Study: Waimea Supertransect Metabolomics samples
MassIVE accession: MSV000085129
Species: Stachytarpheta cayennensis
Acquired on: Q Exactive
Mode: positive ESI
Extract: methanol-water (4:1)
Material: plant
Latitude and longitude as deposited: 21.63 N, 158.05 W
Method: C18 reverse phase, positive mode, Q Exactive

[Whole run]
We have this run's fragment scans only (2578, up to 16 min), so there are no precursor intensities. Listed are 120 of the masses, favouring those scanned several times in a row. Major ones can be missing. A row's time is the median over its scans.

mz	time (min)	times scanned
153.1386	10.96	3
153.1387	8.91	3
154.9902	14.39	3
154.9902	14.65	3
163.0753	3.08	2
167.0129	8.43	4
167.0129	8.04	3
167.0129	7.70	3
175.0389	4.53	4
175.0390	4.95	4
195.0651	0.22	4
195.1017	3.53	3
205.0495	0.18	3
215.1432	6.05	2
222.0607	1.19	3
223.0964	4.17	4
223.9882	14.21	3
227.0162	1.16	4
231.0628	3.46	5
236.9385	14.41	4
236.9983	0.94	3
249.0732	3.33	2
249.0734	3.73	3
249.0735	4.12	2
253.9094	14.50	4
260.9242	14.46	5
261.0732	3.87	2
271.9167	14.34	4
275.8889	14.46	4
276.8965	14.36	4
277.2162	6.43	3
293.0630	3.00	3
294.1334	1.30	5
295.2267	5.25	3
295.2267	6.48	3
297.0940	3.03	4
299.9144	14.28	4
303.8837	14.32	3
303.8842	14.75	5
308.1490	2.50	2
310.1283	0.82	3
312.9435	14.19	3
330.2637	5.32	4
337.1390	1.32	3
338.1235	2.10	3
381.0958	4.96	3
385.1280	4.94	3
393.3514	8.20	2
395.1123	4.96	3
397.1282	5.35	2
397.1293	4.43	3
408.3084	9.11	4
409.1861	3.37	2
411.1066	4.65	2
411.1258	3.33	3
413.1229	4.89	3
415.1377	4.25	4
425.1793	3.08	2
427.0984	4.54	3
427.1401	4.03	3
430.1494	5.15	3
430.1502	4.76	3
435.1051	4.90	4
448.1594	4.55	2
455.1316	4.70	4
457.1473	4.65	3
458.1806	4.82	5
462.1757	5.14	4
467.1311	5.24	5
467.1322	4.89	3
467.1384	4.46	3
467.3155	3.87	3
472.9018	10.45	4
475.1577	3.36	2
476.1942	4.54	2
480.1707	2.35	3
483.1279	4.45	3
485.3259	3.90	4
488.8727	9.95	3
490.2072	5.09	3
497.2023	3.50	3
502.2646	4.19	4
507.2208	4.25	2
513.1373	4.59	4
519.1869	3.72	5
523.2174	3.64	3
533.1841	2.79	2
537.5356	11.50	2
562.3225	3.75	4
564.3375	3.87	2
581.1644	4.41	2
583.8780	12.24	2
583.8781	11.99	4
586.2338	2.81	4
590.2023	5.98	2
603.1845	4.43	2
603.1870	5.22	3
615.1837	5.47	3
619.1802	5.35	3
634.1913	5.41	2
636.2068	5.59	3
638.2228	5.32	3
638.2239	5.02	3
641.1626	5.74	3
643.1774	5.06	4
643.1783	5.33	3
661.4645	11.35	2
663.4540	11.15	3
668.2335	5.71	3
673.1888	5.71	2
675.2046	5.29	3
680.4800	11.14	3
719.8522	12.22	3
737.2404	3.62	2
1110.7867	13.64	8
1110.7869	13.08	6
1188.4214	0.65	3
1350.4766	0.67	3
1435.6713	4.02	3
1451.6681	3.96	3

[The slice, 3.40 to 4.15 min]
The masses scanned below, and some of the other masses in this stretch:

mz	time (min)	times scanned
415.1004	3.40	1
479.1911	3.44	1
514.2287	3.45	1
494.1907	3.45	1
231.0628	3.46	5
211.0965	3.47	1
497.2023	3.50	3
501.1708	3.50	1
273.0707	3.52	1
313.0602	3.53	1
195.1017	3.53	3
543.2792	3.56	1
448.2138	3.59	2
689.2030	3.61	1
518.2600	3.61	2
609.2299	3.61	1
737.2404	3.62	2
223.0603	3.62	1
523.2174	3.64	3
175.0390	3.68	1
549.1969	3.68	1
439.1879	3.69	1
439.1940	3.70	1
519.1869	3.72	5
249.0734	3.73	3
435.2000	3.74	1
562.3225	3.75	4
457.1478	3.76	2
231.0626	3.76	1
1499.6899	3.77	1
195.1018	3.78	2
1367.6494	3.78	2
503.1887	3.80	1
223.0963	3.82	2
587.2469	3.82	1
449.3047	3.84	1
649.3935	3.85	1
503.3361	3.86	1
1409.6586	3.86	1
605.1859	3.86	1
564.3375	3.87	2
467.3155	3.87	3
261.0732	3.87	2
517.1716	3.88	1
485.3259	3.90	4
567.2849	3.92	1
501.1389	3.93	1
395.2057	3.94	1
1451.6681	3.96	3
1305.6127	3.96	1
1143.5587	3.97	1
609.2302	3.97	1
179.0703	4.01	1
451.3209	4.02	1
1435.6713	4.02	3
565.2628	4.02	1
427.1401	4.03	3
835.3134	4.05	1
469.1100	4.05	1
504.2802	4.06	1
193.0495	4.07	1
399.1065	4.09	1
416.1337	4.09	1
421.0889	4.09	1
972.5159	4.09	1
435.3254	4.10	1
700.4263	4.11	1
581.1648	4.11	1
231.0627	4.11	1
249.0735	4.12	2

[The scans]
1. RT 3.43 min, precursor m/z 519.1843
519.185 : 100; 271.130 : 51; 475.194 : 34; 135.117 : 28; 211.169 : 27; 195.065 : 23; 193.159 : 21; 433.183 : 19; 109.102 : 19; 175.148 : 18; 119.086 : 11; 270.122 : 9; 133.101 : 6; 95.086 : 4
C24H32NaO11+; most likely C24H32O11 as [M+Na]+. No structure assigned.
Annotated peaks: 519.185: C24H32NaO11+ (precursor); 475.194: C23H32NaO9+ loss of CO2; 433.183: C21H30NaO8+ loss of C3H2O3; 271.130: C15H20NaO3+; 211.169: C13H23O2+; 195.065: C10H11O4+; 193.159: C13H21O+; 175.148: C13H19+; 135.117: C10H15+; 133.101: C10H13+; 119.086: C9H11+; 109.102: C8H13+; 95.086: C7H11+

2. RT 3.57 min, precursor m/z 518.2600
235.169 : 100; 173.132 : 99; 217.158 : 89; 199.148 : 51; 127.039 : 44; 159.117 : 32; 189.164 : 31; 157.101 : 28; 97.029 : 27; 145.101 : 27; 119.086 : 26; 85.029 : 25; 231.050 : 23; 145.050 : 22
C24H40NO11+; most likely C24H36O11 as [M+NH4]+. No structure assigned.
Annotated peaks: 235.169: C15H23O2+; 231.050: C9H11O7+; 217.158: C15H21O+; 199.148: C15H19+; 189.164: C14H21+; 173.132: C13H17+; 159.117: C12H15+; 157.101: C12H13+; 145.101: C11H13+; 145.050: C6H9O4+; 127.039: C6H7O3+; 119.086: C9H11+; 97.029: C5H5O2+; 85.029: C4H5O2+

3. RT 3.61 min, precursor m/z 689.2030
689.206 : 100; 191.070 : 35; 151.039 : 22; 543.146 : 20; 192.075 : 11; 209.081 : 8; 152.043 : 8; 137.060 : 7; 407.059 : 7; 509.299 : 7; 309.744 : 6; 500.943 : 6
Best ion formula, uncertain: C31H38NaO16+. Another ion of the same compound would help confirm this.

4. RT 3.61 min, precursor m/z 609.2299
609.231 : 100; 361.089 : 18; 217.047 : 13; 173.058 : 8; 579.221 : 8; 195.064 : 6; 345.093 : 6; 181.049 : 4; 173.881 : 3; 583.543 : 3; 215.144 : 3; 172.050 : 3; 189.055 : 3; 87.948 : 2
C31H38NaO11+; most likely C31H38O11 as [M+Na]+. No structure assigned.

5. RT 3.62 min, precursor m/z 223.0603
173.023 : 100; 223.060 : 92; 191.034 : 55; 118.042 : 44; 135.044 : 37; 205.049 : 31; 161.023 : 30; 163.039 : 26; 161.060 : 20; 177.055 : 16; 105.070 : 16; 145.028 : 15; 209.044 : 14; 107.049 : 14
The ion is C11H11O5+.
Annotated peaks: 223.060: C11H11O5+ (precursor); 209.044: C10H9O5+ loss of CH2; 205.049: C11H9O4+ loss of H2O; 191.034: C10H7O4+ loss of CH4O; 177.055: C10H9O3+ loss of CH2O2; 163.039: C9H7O3+ loss of C2H4O2; 161.060: C10H9O2+ loss of CH2O3; 161.023: C9H5O3+ loss of C2H6O2; 145.028: C9H5O2+ loss of C2H6O3; 135.044: C8H7O2+ loss of C3H4O3; 118.042: C8H6O+•; 107.049: C7H7O+ loss of C4H4O4; 105.070: C8H9+ loss of C3H2O5

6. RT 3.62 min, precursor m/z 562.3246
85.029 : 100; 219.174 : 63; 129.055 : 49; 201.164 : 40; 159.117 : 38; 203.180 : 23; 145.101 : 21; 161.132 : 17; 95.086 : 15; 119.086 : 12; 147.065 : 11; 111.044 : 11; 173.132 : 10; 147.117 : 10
C27H48NO11+; most likely C27H44O11 as [M+NH4]+. No structure assigned.
Annotated peaks: 219.174: C15H23O+; 203.180: C15H23+; 201.164: C15H21+; 173.132: C13H17+; 161.132: C12H17+; 159.117: C12H15+; 147.117: C11H15+; 147.065: C6H11O4+; 145.101: C11H13+; 129.055: C6H9O3+; 119.086: C9H11+; 111.044: C6H7O2+; 95.086: C7H11+; 85.029: C4H5O2+

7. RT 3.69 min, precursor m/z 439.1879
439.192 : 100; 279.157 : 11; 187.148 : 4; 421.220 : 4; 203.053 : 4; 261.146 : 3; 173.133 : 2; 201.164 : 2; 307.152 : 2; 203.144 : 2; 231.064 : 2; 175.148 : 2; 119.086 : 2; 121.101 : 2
Low-mass fragments fit 173.133 C13H17+, 121.101 C9H13+, 119.086 C9H11+.

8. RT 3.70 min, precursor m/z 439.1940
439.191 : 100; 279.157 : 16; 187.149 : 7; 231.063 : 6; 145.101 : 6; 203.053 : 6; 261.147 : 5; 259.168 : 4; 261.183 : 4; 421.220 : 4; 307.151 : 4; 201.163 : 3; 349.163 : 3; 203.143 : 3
Low-mass fragments fit 145.101 C11H13+.

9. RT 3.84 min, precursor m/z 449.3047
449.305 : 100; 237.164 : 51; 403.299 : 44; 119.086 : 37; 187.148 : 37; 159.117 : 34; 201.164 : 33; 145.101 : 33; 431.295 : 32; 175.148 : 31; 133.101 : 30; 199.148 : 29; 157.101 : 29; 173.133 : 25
Level 3: related to the [M+H]+ ion of Dysolenticin B, CC(C)=CC1C=C(C2CCC3(C)C4=CCC5C(C)(C)C(=O)CCC5(C)C4CCC23C)C(=O)O1, with -H2 (-2.0157 Da). So [M+H]+ of C30H40O3. Reads as two fewer hydrogens (one more ring or double bond). The link is tentative.
Annotated peaks: 449.305: C30H41O3+ (precursor); 431.295: C30H39O2+ loss of H2O; 403.299: C29H39O+ loss of CH2O2; 237.164: C18H21+; 201.164: C15H21+; 199.148: C15H19+; 187.148: C14H19+; 175.148: C13H19+; 173.133: C13H17+; 159.117: C12H15+; 157.101: C12H13+; 145.101: C11H13+; 133.101: C10H13+; 119.086: C9H11+

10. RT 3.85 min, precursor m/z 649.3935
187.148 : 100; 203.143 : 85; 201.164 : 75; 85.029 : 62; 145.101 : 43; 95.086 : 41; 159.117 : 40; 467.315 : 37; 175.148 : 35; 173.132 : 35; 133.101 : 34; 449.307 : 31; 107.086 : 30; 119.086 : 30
C36H57O10+; most likely C36H56O10 as [M+H]+. No structure assigned.
Annotated peaks: 467.315: C30H43O4+ loss of C6H14O6; 203.143: C14H19O+; 201.164: C15H21+; 187.148: C14H19+; 175.148: C13H19+; 173.132: C13H17+; 159.117: C12H15+; 145.101: C11H13+; 133.101: C10H13+; 119.086: C9H11+; 107.086: C8H11+; 95.086: C7H11+; 85.029: C4H5O2+

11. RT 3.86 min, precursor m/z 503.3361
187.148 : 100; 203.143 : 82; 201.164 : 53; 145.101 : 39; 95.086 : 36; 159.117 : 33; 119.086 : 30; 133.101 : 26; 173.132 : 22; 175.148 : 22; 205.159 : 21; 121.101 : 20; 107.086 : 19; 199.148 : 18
C30H47O6+; most likely C30H46O6 as [M+H]+. No structure assigned.
Annotated peaks: 205.159: C14H21O+; 203.143: C14H19O+; 201.164: C15H21+; 199.148: C15H19+; 187.148: C14H19+; 175.148: C13H19+; 173.132: C13H17+; 159.117: C12H15+; 145.101: C11H13+; 133.101: C10H13+; 121.101: C9H13+; 119.086: C9H11+; 107.086: C8H11+; 95.086: C7H11+

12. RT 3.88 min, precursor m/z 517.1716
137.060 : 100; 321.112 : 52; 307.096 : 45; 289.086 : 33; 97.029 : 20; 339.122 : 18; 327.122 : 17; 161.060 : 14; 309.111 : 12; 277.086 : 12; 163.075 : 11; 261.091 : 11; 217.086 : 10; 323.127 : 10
The ion is C26H29O11+.
Annotated peaks: 321.112: C20H17O4+ loss of C6H12O7; 261.091: C18H13O2+; 217.086: C13H13O3+; 163.075: C10H11O2+; 161.060: C10H9O2+; 137.060: C8H9O2+; 97.029: C5H5O2+

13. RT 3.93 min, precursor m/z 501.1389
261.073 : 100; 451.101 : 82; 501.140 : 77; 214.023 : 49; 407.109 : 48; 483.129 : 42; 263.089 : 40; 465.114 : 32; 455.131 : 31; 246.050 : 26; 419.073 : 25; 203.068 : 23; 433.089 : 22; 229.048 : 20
Losses from the precursor: H2O to 483.129.

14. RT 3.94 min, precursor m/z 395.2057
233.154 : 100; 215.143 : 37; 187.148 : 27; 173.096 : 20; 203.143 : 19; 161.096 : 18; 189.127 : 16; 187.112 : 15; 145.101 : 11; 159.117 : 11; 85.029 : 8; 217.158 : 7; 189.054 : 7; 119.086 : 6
The ion is C21H31O7+.
Annotated peaks: 233.154: C15H21O2+ loss of C6H10O5; 217.158: C15H21O+ loss of C6H10O6; 215.143: C15H19O+ loss of C6H12O6; 203.143: C14H19O+ loss of C7H12O6; 189.127: C13H17O+; 189.054: C11H9O3+; 187.148: C14H19+; 187.112: C13H15O+; 173.096: C12H13O+; 161.096: C11H13O+; 159.117: C12H15+; 145.101: C11H13+; 119.086: C9H11+; 85.029: C4H5O2+

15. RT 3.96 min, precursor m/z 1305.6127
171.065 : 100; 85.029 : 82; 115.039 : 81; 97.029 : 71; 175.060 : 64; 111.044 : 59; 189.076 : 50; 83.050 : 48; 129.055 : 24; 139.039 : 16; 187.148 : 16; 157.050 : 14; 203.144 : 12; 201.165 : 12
[M+H]+ of C62H96O29; a weak lead is CC(=O)OCC1(O)COC(OC2C(O)C(OC3C(OC(=O)C45CCC(C)(C)CC4C4=CCC6C7(C)CC(O)C(OC8OC(CO)C(O)C(O)C8O)C(C)(C(=O)O)C7CCC6(C)C4(C)CC5)OC(C)C(OC(C)=O)C3O)OC(C)C2OC2OCC(O)C(O)C2O)C1O or something close to it.
Annotated peaks: 203.144: C14H19O+; 201.165: C15H21+; 189.076: C8H13O5+; 187.148: C14H19+; 175.060: C7H11O5+; 171.065: C8H11O4+; 157.050: C7H9O4+; 139.039: C7H7O3+; 129.055: C6H9O3+; 115.039: C5H7O3+; 111.044: C6H7O2+; 97.029: C5H5O2+; 85.029: C4H5O2+; 83.050: C5H7O+

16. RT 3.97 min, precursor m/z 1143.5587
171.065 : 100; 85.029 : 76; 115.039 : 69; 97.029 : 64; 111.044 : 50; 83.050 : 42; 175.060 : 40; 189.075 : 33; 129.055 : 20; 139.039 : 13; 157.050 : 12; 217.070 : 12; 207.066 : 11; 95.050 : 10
Best ion formula, uncertain: C56H87O24+.
Annotated peaks: 207.066: C11H11O4+; 189.075: C8H13O5+; 175.060: C7H11O5+; 171.065: C8H11O4+; 157.050: C7H9O4+; 139.039: C7H7O3+; 129.055: C6H9O3+; 115.039: C5H7O3+; 111.044: C6H7O2+; 97.029: C5H5O2+; 95.050: C6H7O+; 85.029: C4H5O2+; 83.050: C5H7O+

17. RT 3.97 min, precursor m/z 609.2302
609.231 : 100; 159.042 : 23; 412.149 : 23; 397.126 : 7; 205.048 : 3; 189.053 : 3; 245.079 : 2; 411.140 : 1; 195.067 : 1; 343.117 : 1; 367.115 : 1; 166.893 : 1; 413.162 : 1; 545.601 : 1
[M+Na]+ of C31H38O11; a weak lead is COc1cc(CC2COC(c3cc(OC)c(OC(CO)C(O)c4ccc(O)c(OC)c4)c(OC)c3)C2CO)ccc1O or something close to it.
Annotated peaks: 609.231: C31H38NaO11+ (precursor); 412.149: C21H25NaO7+•; 397.126: C20H22NaO7+; 367.115: C19H20NaO6+; 343.117: C17H20NaO6+; 245.079: C12H14NaO4+; 205.048: C9H10NaO4+; 195.067: C10H11O4+; 189.053: C9H10NaO3+; 159.042: C8H8NaO2+
Structure candidates for C31H38O11 [M+Na]+, most likely first: COc1cc(CC2COC(c3cc(OC)c(OC(CO)C(O)c4ccc(O)c(OC)c4)c(OC)c3)C2CO)ccc1O (25%); COc1cc(C(O)C(CO)Oc2c(OC)cc(C3Oc4c(OC)cc(CCCO)cc4C3CO)cc2OC)ccc1O (24%); other (51%)

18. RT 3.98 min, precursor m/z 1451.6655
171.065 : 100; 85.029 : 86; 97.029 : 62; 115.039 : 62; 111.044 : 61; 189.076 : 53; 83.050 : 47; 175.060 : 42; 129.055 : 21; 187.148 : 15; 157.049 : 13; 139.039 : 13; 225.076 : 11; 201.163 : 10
Low-mass fragments fit 139.039 C7H7O3+, 129.055 C6H9O3+, 115.039 C5H7O3+, 111.044 C6H7O2+, 97.029 C5H5O2+, 85.029 C4H5O2+, 83.050 C5H7O+.

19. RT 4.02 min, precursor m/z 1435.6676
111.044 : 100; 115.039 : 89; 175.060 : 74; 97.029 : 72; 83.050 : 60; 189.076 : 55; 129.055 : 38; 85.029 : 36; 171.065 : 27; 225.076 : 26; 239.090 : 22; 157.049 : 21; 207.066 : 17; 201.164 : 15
Low-mass fragments fit 129.055 C6H9O3+, 115.039 C5H7O3+, 111.044 C6H7O2+, 97.029 C5H5O2+, 85.029 C4H5O2+, 83.050 C5H7O+.

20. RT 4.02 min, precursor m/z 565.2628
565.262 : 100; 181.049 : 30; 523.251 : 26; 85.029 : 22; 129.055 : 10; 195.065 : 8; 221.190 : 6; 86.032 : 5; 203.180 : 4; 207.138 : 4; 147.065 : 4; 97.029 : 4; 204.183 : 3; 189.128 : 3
Low-mass fragments fit 129.055 C6H9O3+, 97.029 C5H5O2+, 85.029 C4H5O2+.

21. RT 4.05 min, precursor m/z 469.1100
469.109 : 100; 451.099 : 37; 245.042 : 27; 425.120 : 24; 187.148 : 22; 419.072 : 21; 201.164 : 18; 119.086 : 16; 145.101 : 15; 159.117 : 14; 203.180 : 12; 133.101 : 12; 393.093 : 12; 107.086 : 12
C22H22NaO10+; most likely C22H22O10 as [M+Na]+. No structure assigned. Another ion of the same compound would help confirm this.
Annotated peaks: 469.109: C22H22NaO10+ (precursor); 245.042: C11H10NaO5+; 187.148: C14H19+; 159.117: C12H15+; 145.101: C11H13+; 133.101: C10H13+; 119.086: C9H11+; 107.086: C8H11+

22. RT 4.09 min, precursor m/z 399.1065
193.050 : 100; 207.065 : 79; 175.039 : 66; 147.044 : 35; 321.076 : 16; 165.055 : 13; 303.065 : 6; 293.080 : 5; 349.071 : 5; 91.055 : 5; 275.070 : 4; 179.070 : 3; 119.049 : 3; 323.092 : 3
Best ion formula, uncertain: C21H19O8+.
Annotated peaks: 349.071: C20H13O6+; 321.076: C19H13O5+ loss of C2H6O3; 207.065: C11H11O4+ loss of C10H8O4; 193.050: C10H9O4+; 175.039: C10H7O3+; 165.055: C9H9O3+; 147.044: C9H7O2+; 91.055: C7H7+

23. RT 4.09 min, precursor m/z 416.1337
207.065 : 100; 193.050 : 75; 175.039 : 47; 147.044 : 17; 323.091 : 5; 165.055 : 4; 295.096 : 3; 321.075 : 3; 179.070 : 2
C21H22NO8+; most likely C21H18O8 as [M+NH4]+. No structure assigned.
Annotated peaks: 207.065: C11H11O4+; 193.050: C10H9O4+; 175.039: C10H7O3+; 147.044: C9H7O2+

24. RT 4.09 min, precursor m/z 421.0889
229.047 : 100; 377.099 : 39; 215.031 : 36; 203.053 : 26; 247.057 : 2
Elutes with scan 23, and the two masses fit one molecule, C21H18O8, as [M+NH4]+ there and [M+Na]+ here. From this scan alone: Formula candidates: C21H18NaO8+, score 0.51. The first would be C21H18O8 as [M+Na]+. If C21H18NaO8+: assigned ions: 377.099 C20H18NaO6+, 229.047 C11H10NaO4+, 215.031 C10H8NaO4+. Losses from the precursor: CO2 to 377.099.

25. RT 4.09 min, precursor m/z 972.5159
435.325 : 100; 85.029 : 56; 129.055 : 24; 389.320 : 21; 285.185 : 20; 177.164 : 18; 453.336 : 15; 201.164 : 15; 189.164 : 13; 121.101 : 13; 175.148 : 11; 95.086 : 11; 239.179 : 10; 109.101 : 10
C48H78NO19+; most likely C48H74O19 as [M+NH4]+. No structure assigned.
Annotated peaks: 453.336: C30H45O3+; 239.179: C18H23+; 201.164: C15H21+; 189.164: C14H21+; 177.164: C13H21+; 175.148: C13H19+; 129.055: C6H9O3+; 121.101: C9H13+; 109.101: C8H13+; 95.086: C7H11+; 85.029: C4H5O2+
Structure candidates for C48H74O19 [M+NH4]+, most likely first: CC1OC(OC2C(OC3C(OC4CCC5(C)C(CCC6(C)C5CC=C5C7CC8(C)CC(OC8=O)C7(C)CCC56C)C4(C)CO)OC(C(=O)O)C(O)C3O)OC(CO)C(O)C2O)C(O)C(O)C1O (32%); Dumortierinoside A, CC1OC(OC2C(OC3C(OC4CCC5(C)C(CCC6(C)C5CC=C5C7CC(C)(C)CC(O)C78CC(OC8=O)C56C)C4(C)C)OC(C(=O)O)C(O)C3O)OC(CO)C(O)C2O)C(O)C(O)C1O (6%); CC1OC(OC2C(OC3C(OC4CCC5(C)C(CCC6(C)C5CC=C5C7CC(C)(C(=O)O)CC(=O)C7(C)CCC56C)C4(C)C)OC(C(=O)O)C(O)C3O)OC(CO)C(O)C2O)C(O)C(O)C1O (6%); other (56%)

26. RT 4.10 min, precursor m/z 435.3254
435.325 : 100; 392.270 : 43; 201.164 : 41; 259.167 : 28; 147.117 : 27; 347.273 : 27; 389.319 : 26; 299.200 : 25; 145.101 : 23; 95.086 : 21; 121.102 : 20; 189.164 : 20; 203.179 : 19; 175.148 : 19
The ion is C30H43O2+.
Annotated peaks: 435.325: C30H43O2+ (precursor); 203.179: C15H23+; 201.164: C15H21+; 189.164: C14H21+; 175.148: C13H19+; 147.117: C11H15+; 145.101: C11H13+; 121.102: C9H13+; 95.086: C7H11+

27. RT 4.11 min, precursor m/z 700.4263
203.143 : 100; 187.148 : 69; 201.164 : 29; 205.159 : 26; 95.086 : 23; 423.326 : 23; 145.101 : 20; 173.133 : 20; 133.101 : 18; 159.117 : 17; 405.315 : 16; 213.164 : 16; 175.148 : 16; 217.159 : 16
Likely CC1(C)CCC2(C(=O)OC3OC(CO)C(O)C(O)C3O)CCC3(C)C(=CCC4C5(C)CC(O)C(O)C(CO)(CO)C5CCC43C)C2C1O or a close isomer (C36H58O12, [M+NH4]+).
Annotated peaks: 217.159: C15H21O+; 213.164: C16H21+; 205.159: C14H21O+; 203.143: C14H19O+; 201.164: C15H21+; 187.148: C14H19+; 175.148: C13H19+; 173.133: C13H17+; 159.117: C12H15+; 145.101: C11H13+; 133.101: C10H13+; 95.086: C7H11+

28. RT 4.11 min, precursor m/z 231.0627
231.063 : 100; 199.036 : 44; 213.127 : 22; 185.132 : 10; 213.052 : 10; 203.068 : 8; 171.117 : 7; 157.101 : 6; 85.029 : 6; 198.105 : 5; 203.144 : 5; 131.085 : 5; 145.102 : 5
C11H12NaO4+; most likely C11H12O4 as [M+Na]+. No structure assigned. This scan alone may not settle the call.
Annotated peaks: 231.063: C11H12NaO4+ (precursor); 213.052: C11H10NaO3+ loss of H2O; 203.068: C10H12NaO3+ loss of CO; 199.036: C10H8NaO3+ loss of CH4O; 85.029: C4H5O2+ loss of C7H7NaO2

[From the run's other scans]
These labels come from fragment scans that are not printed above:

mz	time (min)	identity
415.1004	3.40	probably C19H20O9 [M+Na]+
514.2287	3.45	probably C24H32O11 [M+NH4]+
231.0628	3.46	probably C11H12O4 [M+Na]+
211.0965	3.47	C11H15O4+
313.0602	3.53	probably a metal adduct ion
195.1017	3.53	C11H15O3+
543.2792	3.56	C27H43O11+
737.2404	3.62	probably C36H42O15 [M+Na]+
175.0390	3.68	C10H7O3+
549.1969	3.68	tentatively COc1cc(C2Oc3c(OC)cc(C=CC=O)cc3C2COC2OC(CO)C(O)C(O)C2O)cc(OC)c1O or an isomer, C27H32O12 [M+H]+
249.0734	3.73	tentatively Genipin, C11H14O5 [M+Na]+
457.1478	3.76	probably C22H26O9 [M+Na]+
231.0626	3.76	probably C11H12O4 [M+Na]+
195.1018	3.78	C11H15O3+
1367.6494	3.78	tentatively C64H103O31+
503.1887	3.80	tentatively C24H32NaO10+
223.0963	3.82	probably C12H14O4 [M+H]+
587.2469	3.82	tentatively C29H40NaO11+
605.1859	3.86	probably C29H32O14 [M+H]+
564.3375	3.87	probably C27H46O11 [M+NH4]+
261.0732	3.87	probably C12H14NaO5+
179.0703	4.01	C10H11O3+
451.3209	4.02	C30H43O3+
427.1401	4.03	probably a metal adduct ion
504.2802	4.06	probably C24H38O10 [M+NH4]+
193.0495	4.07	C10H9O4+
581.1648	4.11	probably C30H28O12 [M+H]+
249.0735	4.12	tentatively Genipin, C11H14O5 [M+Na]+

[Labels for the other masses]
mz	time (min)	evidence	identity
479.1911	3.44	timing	probably [M+H-H2O]+ of the molecule that gives 514.2287 (C24H32O11)
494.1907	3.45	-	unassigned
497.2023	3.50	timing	probably [M+H]+ of the molecule that gives 514.2287 (C24H32O11)
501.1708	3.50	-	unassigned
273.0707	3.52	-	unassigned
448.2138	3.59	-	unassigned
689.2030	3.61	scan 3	tentatively C31H38NaO16+
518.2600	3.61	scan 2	probably C24H36O11 [M+NH4]+
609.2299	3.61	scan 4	probably C31H38O11 [M+Na]+
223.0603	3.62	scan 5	C11H11O5+
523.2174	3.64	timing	probably [M+Na]+ of the molecule that gives 518.2600 (C24H36O11)
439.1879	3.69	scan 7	unassigned
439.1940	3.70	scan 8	unassigned
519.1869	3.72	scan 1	probably C24H32O11 [M+Na]+
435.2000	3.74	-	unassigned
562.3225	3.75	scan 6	probably C27H44O11 [M+NH4]+
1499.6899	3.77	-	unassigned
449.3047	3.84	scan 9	probably C30H40O3 [M+H]+
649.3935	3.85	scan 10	probably C36H56O10 [M+H]+
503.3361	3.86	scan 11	probably C30H46O6 [M+H]+
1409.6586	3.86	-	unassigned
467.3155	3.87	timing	probably [M+H-2H2O]+ of the molecule that gives 503.3361 (C30H46O6)
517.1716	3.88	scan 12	C26H29O11+
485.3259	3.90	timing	probably [M+H-H2O]+ of the molecule that gives 503.3361 (C30H46O6)
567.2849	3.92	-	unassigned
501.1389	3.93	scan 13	unassigned
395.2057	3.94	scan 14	C21H31O7+
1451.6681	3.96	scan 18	unassigned
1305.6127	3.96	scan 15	tentatively CC(=O)OCC1(O)COC(OC2C(O)C(OC3C(OC(=O)C45CCC(C)(C)CC4C4=CCC6C7(C)CC(O)C(OC8OC(CO)C(O)C(O)C8O)C(C)(C(=O)O)C7CCC6(C)C4(C)CC5)OC(C)C(OC(C)=O)C3O)OC(C)C2OC2OCC(O)C(O)C2O)C1O or an isomer, C62H96O29 [M+H]+
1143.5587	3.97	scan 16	tentatively C56H87O24+
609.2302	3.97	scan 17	tentatively COc1cc(CC2COC(c3cc(OC)c(OC(CO)C(O)c4ccc(O)c(OC)c4)c(OC)c3)C2CO)ccc1O or an isomer, C31H38O11 [M+Na]+
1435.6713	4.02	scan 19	unassigned
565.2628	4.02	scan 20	unassigned
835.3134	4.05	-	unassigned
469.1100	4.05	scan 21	probably C22H22O10 [M+Na]+
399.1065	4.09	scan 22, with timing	probably [M+H]+ of the molecule that gives 416.1337 (C21H18O8)
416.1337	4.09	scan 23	probably C21H18O8 [M+NH4]+
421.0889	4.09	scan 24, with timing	probably [M+Na]+ of the molecule that gives 416.1337 (C21H18O8)
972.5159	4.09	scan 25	probably C48H74O19 [M+NH4]+
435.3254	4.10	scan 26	C30H43O2+
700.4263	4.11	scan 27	likely CC1(C)CCC2(C(=O)OC3OC(CO)C(O)C(O)C3O)CCC3(C)C(=CCC4C5(C)CC(O)C(O)C(CO)(CO)C5CCC43C)C2C1O or an isomer, C36H58O12 [M+NH4]+
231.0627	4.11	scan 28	probably C11H12O4 [M+Na]+

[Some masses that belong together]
- At 3.45 min, 3 masses probably come from one molecule, C24H32O11: 514.2287 [M+NH4]+, 497.2023 [M+H]+ and 479.1911 [M+H-H2O]+.
- At 3.61 min, 2 masses probably come from one molecule, C24H36O11: 518.2600 [M+NH4]+ and 523.2174 [M+Na]+.
- At 3.86 min, 3 masses probably come from one molecule, C30H46O6: 503.3361 [M+H]+, 485.3259 [M+H-H2O]+ and 467.3155 [M+H-2H2O]+.
- At 4.09 min, 3 masses probably come from one molecule, C21H18O8: 416.1337 [M+NH4]+, 399.1065 [M+H]+ and 421.0889 [M+Na]+.